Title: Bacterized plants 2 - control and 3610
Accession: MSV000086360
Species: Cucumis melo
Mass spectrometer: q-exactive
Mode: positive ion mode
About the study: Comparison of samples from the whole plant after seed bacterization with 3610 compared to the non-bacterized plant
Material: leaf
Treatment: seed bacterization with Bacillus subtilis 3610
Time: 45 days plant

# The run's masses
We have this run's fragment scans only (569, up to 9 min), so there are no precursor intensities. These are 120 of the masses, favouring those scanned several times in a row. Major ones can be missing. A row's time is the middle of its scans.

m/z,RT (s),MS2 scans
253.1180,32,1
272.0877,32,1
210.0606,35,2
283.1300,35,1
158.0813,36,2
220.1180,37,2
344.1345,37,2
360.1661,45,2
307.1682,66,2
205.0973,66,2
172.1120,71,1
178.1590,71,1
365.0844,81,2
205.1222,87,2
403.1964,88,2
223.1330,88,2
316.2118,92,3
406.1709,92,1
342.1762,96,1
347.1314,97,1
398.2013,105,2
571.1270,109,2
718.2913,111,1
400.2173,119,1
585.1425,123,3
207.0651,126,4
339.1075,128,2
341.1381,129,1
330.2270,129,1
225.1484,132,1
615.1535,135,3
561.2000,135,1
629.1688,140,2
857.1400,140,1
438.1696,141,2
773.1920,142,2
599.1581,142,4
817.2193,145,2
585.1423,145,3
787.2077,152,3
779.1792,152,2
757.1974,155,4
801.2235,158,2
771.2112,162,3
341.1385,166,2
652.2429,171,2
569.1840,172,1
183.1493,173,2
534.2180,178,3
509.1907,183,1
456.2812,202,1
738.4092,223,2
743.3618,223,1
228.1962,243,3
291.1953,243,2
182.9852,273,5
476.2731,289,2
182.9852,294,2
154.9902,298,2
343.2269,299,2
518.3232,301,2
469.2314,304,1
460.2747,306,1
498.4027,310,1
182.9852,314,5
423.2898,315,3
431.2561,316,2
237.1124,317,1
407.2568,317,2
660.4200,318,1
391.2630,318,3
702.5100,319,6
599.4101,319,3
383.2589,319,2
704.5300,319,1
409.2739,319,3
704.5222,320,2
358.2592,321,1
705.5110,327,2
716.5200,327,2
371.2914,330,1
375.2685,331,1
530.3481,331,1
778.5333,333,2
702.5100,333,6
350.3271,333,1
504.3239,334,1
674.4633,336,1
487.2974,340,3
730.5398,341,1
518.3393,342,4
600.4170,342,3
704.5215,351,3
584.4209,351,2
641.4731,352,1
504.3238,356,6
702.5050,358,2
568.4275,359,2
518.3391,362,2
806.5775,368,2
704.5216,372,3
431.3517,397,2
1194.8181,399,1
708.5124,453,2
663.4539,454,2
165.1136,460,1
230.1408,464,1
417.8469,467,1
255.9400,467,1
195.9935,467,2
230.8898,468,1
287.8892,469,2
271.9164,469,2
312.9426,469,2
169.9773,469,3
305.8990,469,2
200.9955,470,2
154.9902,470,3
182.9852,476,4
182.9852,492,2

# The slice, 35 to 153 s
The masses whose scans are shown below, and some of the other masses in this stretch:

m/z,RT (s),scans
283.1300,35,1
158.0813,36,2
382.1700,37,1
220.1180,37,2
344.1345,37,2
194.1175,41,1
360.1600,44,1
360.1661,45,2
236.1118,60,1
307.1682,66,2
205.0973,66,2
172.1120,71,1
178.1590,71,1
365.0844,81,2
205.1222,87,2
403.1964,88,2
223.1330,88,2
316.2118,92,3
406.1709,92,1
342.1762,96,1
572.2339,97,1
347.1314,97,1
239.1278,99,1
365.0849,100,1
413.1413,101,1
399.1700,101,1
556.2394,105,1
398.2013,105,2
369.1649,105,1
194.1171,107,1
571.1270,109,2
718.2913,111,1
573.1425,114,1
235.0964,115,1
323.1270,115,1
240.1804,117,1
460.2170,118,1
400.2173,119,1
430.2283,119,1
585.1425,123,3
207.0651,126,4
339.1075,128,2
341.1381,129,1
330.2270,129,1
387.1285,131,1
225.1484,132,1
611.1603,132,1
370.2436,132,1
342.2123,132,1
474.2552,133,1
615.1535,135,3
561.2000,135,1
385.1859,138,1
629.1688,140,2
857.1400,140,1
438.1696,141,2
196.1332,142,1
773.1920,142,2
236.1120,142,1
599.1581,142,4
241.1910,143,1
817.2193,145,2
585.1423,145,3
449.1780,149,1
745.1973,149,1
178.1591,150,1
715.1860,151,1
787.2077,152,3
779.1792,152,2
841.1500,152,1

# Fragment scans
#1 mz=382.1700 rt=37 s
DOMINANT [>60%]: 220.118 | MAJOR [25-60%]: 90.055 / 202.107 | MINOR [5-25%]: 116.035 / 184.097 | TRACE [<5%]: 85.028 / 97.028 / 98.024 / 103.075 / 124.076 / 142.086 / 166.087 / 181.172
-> Mass differences fit C6H10O5 to 220.118, C6H12O6 to 202.107. Tentatively CC(C)(COC1OC(CO)C(O)C(O)C1O)C(O)C(=O)NCCC(=O)O or a related isomer (C15H27NO10, [M+H]+). Likely class: Fatty Acyls.
Chance of each structure for C15H27NO10 [M+H]+:
CC(C)(COC1OC(CO)C(O)C(O)C1O)C(O)C(=O)NCCC(=O)O (0.23)
none of these (0.77)

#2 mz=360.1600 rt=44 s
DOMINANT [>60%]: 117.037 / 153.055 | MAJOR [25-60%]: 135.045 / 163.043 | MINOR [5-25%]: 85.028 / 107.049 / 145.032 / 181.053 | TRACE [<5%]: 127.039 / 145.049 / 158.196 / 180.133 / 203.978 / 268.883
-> Low-mass fragments fit 153.055 C8H9O3+, 107.049 C7H7O+, 85.028 C4H5O2+.

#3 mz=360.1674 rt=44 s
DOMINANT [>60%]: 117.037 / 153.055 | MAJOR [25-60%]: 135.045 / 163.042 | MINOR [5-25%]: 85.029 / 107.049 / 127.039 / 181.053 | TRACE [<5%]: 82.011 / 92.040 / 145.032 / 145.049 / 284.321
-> Low-mass fragments fit 153.055 C8H9O3+, 127.039 C6H7O3+, 107.049 C7H7O+, 85.029 C4H5O2+.

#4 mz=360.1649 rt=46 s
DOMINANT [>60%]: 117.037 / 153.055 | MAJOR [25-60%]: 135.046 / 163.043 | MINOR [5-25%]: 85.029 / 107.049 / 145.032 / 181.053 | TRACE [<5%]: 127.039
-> Low-mass fragments fit 153.055 C8H9O3+, 107.049 C7H7O+, 85.029 C4H5O2+.

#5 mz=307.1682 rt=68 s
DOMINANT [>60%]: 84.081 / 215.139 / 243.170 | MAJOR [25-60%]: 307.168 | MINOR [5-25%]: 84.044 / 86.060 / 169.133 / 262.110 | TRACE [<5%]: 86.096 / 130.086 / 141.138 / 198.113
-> Low-mass fragments fit 169.133 C9H17N2O+, 86.060 C4H8NO+, 84.081 C5H10N+, 84.044 C4H6NO+. Ranked ion formulas (unconfirmed): C13H27N2O4S+ 0.78. Top candidate: [M+H]+ of C13H26N2O4S.

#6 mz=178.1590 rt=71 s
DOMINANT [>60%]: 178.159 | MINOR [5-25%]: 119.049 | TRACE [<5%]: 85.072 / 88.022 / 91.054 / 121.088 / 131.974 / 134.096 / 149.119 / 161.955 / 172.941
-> Ion formula probably C12H20N+. This spectrum alone may not be enough to confirm it.

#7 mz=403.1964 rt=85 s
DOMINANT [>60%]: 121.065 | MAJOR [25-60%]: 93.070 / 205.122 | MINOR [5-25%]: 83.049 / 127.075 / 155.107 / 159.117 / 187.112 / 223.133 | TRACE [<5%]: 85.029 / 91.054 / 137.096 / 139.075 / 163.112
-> Mass differences fit C6H12O6 to 223.133. C19H31O9+; most likely C19H30O9 as [M+H]+. No structure assigned.

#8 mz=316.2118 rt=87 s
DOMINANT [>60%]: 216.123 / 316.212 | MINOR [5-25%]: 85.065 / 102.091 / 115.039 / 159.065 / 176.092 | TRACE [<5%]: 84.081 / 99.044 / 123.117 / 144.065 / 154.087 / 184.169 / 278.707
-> [M+H]+ of C16H29NO5; best candidate, uncertain: COC(=O)CCC(=O)OCCN1C(C)(C)CC(O)CC1(C)C.
Chance of each structure for C16H29NO5 [M+H]+:
COC(=O)CCC(=O)OCCN1C(C)(C)CC(O)CC1(C)C (0.66)
C=C(CC(=O)OC)OOCCN1C(C)(C)CC(O)CC1(C)C (0.06)
COC(=O)CCC(=O)OCCN1C(C)(C)CCC(O)C1(C)C (0.03)
none of these (0.25)

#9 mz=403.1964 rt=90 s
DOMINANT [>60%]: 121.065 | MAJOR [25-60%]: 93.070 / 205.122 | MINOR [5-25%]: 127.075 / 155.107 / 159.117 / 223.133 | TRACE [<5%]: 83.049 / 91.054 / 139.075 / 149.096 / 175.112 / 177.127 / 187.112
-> Mass differences fit C6H12O6 to 223.133. Fragment formulas: 205.122 C13H17O2+, 121.065 C8H9O+, 93.070 C7H9+. C19H31O9+; most likely C19H30O9 as [M+H]+. No structure assigned.

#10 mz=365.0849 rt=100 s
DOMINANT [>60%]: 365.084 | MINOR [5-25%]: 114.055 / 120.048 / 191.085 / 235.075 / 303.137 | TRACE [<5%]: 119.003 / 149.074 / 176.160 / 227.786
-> Ion formula probably C15H18NaO9+. A better scan would help confirm this.

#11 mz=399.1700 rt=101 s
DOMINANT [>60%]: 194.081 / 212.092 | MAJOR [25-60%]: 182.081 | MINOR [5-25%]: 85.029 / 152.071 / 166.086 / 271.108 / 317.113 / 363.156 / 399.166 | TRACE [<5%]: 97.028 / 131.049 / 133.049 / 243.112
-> Low-mass fragments fit 152.071 C8H10NO2+, 85.029 C4H5O2+. Ranked ion formulas (unconfirmed): C17H27N4O5S+ 0.15.

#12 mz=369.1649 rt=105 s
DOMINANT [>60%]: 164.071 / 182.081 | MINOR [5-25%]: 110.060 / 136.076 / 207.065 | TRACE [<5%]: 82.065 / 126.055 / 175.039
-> Low-mass fragments fit 136.076 C8H10NO+, 110.060 C6H8NO+. Ranked ion formulas (unconfirmed): C17H25N2O7+ 0.46.

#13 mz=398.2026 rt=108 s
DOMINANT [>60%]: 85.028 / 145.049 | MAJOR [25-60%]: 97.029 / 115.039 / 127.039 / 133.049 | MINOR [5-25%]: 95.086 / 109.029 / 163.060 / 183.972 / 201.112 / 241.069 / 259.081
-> Tentatively C=C(C)CCOC1OC(COC2OCC(O)C(O)C2O)C(O)C(O)C1O or a related isomer (C16H28O10, [M+NH4]+). Likely class: Fatty Acyls.
Chance of each structure for C16H28O10 [M+NH4]+:
C=C(C)CCOC1OC(COC2OCC(O)C(O)C2O)C(O)C(O)C1O (0.08)
C=C(C)CCOC1OC(COC2OC(CO)C(O)C2O)C(O)C(O)C1O (0.05)
CCC=CCOC1OC(COC2OCC(O)C(O)C2O)C(O)C(O)C1O (0.05)
none of these (0.82)

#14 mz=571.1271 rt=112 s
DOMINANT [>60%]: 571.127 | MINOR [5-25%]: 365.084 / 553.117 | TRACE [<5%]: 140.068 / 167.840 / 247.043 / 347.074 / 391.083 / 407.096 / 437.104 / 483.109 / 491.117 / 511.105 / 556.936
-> Mass differences fit H2O to 553.117, C2H4O2 to 511.105. Ranked ion formulas (unconfirmed): C28H27O11S+ 0.49.

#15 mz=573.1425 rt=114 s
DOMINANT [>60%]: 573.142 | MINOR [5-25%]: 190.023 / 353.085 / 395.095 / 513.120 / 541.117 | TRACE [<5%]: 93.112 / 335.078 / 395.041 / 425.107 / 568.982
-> Mass differences fit CH4O to 541.117, C2H4O2 to 513.120. C22H30NaO16+; most likely C22H30O16 as [M+Na]+. No structure assigned.

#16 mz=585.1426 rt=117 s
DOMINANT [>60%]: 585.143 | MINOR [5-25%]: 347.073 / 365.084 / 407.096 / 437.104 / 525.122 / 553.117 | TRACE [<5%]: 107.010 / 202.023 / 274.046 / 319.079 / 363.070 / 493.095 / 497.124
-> Mass differences fit CH4O to 553.117, C2H4O2 to 525.122. Ion formula probably C23H30NaO16+.

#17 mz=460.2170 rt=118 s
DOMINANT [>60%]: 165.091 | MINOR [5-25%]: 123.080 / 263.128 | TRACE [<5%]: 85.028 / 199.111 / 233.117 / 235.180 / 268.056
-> Ion formula probably C21H34NO10+.

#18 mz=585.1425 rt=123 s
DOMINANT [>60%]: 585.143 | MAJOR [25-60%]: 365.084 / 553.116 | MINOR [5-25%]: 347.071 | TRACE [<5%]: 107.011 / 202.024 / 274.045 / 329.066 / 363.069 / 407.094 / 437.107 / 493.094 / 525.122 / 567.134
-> Mass differences fit CH4O to 553.116, C2H4O2 to 525.122. Peaks explained: 553.116 C22H26NaO15+, 407.094 C17H20NaO10+, 365.084 C15H18NaO9+. Ion formula probably C23H30NaO16+.

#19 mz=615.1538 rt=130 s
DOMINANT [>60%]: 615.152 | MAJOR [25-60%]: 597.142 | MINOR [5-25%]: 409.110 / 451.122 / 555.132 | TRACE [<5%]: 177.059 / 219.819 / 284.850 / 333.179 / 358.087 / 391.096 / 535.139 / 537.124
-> Mass differences fit H2O to 597.142, C2H4O2 to 555.132. Ranked ion formulas (unconfirmed): C25H26F3N4O11+ 0.20; C27H30ClF2N2O10+ 0.20; C30H29ClFN2O9+ 0.20.

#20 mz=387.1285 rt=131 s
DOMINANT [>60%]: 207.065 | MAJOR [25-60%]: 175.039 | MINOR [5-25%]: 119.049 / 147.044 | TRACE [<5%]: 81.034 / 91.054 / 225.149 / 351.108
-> Mass differences fit C6H12O6 to 207.065. C17H23O10+; most likely C17H22O10 as [M+H]+. No structure assigned. Likely class: Cinnamic acids and derivatives.
Chance of each structure for C17H22O10 [M+H]+:
COc1cc(C=CC(=O)OCC2OC(O)C(O)C(O)C2O)cc(OC)c1O (0.11)
Sinapoylhexoside, COc1cc(C=CC(=O)OC2OC(CO)C(O)C(O)C2O)cc(OC)c1O (0.10)
none of these (0.79)

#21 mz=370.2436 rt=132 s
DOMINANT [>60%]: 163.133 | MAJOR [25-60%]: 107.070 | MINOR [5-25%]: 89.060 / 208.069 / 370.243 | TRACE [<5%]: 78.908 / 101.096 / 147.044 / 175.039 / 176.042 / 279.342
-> Ranked ion formulas (unconfirmed): C16H36NO8+ 0.76. Top candidate: [M+NH4]+ of C16H32O8. Assuming C16H36NO8+: assigned ions: 163.133 C8H19O3+, 107.070 C4H11O3+.

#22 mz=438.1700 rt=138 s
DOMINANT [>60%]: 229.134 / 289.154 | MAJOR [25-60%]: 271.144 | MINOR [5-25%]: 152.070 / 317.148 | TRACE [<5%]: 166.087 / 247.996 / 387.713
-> Ranked ion formulas (unconfirmed): C20H28N3O6S+ 0.30.

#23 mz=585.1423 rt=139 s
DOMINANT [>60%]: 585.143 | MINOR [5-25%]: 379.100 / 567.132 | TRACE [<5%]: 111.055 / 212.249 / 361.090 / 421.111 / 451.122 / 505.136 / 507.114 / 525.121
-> Mass differences fit H2O to 567.132, C2H4O2 to 525.121. C23H30NaO16+; most likely C23H30O16 as [M+Na]+. No structure assigned.

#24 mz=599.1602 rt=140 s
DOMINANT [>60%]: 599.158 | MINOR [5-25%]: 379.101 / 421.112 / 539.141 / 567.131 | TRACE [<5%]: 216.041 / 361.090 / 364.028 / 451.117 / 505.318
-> Mass differences fit C2H4O2 to 539.141. C24H32NaO16+; most likely C24H32O16 as [M+Na]+. No structure assigned.

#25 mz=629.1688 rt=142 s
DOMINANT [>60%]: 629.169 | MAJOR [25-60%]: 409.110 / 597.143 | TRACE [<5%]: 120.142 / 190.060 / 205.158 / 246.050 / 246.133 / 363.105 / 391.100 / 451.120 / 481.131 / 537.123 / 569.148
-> Mass differences fit CH4O to 597.143. Fragments: 597.143 C24H30NaO16+, 451.120 C19H24NaO11+, 409.110 C17H22NaO10+, 391.100 C17H20NaO9+. C25H34NaO17+; most likely C25H34O17 as [M+Na]+. No structure assigned.

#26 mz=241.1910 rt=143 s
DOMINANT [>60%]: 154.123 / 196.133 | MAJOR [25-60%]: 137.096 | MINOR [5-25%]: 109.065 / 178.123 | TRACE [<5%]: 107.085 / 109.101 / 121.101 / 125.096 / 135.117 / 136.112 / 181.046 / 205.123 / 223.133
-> Mass differences fit C2H7N to 196.133. Peaks explained: 196.133 C11H18NO2+, 178.123 C11H16NO+, 154.123 C9H16NO+, 137.096 C9H13O+, 109.101 C8H13+, 109.065 C7H9O+. C13H25N2O2+; most likely C13H24N2O2 as [M+H]+. No structure assigned.

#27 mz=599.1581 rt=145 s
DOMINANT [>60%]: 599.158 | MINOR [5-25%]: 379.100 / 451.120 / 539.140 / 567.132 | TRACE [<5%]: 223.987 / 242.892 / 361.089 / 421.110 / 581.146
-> Mass differences fit H2O to 581.146, CH4O to 567.132. Assigned ions: 581.146 C24H30NaO15+, 567.132 C23H28NaO15+, 539.140 C24H27O14+, 451.120 C19H24NaO11+, 421.110 C18H22NaO10+, 379.100 C16H20NaO9+. C24H32NaO16+; most likely C24H32O16 as [M+Na]+. No structure assigned.

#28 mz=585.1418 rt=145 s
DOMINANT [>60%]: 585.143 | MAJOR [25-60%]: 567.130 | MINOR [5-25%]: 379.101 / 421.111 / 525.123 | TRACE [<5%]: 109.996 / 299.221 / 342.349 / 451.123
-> Mass differences fit H2O to 567.130. C23H30NaO16+; most likely C23H30O16 as [M+Na]+. No structure assigned.

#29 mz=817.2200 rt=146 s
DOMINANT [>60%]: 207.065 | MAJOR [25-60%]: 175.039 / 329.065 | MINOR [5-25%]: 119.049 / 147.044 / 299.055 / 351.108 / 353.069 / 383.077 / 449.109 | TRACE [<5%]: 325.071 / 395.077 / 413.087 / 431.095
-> Tentatively 7-O-(6-sinapoylglucosyl)isoorientin, COc1cc(C=CC(=O)OCC2OC(Oc3cc4oc(-c5ccc(O)c(O)c5)cc(=O)c4c(O)c3C3OC(CO)C(O)C(O)C3O)C(O)C(O)C2O)cc(OC)c1O or a related isomer (C38H40O20, [M+H]+). Likely class: Flavonoids.
Chance of each structure for C38H40O20 [M+H]+:
7-O-(6-sinapoylglucosyl)isoorientin, COc1cc(C=CC(=O)OCC2OC(Oc3cc4oc(-c5ccc(O)c(O)c5)cc(=O)c4c(O)c3C3OC(CO)C(O)C(O)C3O)C(O)C(O)C2O)cc(OC)c1O (0.27)
none of these (0.73)

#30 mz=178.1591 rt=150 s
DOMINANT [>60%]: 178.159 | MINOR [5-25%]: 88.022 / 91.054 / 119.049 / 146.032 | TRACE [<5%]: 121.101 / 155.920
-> Ion formula probably C12H20N+.

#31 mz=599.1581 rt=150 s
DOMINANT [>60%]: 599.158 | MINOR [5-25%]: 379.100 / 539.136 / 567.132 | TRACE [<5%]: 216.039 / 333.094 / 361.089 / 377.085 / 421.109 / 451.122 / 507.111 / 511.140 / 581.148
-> Mass differences fit H2O to 581.148, CH4O to 567.132, C2H4O2 to 539.136. C24H32NaO16+; most likely C24H32O16 as [M+Na]+. No structure assigned.

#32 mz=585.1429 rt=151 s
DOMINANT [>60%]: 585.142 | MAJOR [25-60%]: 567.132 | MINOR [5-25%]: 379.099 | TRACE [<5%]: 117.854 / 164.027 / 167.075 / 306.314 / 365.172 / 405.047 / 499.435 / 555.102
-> Mass differences fit H2O to 567.132. C23H30NaO16+; most likely C23H30O16 as [M+Na]+. No structure assigned. A better scan would help confirm this.

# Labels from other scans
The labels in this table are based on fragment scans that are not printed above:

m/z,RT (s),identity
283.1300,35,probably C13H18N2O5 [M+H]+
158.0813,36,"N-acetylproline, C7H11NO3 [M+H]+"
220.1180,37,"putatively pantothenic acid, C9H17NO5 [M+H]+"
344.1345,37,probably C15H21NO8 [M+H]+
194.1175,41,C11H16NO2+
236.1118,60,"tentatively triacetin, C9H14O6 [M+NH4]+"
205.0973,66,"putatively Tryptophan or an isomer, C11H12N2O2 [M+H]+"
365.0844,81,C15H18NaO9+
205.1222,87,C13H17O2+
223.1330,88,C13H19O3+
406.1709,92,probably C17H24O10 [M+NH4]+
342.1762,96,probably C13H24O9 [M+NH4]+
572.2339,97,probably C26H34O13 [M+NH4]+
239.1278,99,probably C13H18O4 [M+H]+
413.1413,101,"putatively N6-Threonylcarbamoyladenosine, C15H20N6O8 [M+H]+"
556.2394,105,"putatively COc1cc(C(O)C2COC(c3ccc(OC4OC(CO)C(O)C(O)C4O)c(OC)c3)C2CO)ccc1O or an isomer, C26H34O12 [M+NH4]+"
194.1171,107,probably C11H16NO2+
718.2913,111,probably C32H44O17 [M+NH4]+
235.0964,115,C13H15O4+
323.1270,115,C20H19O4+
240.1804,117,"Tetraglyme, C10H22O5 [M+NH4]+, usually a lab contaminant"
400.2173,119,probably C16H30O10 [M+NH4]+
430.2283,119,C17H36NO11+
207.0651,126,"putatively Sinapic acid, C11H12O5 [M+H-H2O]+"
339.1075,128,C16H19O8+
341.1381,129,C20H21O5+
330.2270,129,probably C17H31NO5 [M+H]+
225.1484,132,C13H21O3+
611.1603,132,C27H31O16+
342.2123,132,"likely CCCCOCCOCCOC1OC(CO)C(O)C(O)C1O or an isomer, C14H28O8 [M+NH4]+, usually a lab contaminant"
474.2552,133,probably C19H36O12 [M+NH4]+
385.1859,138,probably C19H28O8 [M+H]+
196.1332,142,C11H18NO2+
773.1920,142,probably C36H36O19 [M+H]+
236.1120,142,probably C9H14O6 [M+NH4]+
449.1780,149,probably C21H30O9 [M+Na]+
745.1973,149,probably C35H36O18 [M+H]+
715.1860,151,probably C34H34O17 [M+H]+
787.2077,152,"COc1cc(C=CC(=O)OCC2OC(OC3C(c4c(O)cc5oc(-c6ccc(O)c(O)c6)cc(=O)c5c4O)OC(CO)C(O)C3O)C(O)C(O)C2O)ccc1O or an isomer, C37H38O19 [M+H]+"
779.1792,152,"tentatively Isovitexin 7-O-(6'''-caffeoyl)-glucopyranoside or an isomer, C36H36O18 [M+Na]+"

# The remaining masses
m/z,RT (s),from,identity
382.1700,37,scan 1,"tentatively CC(C)(COC1OC(CO)C(O)C(O)C1O)C(O)C(=O)NCCC(=O)O or an isomer, C15H27NO10 [M+H]+"
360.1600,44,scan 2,not assigned
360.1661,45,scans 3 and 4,not assigned
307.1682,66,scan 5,not assigned
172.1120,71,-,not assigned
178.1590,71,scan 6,tentatively C12H20N+
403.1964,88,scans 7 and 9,probably C19H30O9 [M+H]+
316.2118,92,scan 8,"tentatively COC(=O)CCC(=O)OCCN1C(C)(C)CC(O)CC1(C)C, C16H29NO5 [M+H]+, usually a lab contaminant"
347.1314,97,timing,probably [M+Na]+ of the molecule that gives 342.1762 (C13H24O9)
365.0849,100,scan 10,tentatively C15H18NaO9+
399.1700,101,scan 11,not assigned
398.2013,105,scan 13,"tentatively C=C(C)CCOC1OC(COC2OCC(O)C(O)C2O)C(O)C(O)C1O or an isomer, C16H28O10 [M+NH4]+"
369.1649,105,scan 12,not assigned
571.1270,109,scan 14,not assigned
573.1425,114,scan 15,probably C22H30O16 [M+Na]+
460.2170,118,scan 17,tentatively C21H34NO10+
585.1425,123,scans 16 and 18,tentatively C23H30NaO16+
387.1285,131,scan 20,probably C17H22O10 [M+H]+
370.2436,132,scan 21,not assigned
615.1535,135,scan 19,not assigned
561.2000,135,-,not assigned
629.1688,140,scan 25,probably C25H34O17 [M+Na]+
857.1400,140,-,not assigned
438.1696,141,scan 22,not assigned
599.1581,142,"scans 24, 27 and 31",probably C24H32O16 [M+Na]+
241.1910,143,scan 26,probably C13H24N2O2 [M+H]+
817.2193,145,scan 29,"tentatively 7-O-(6-sinapoylglucosyl)isoorientin or an isomer, C38H40O20 [M+H]+"
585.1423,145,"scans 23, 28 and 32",probably C23H30O16 [M+Na]+
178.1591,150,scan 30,tentatively C12H20N+
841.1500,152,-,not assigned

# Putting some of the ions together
- At 96 s, 2 masses probably come from one molecule, C13H24O9: 342.1762 [M+NH4]+ and 347.1314 [M+Na]+.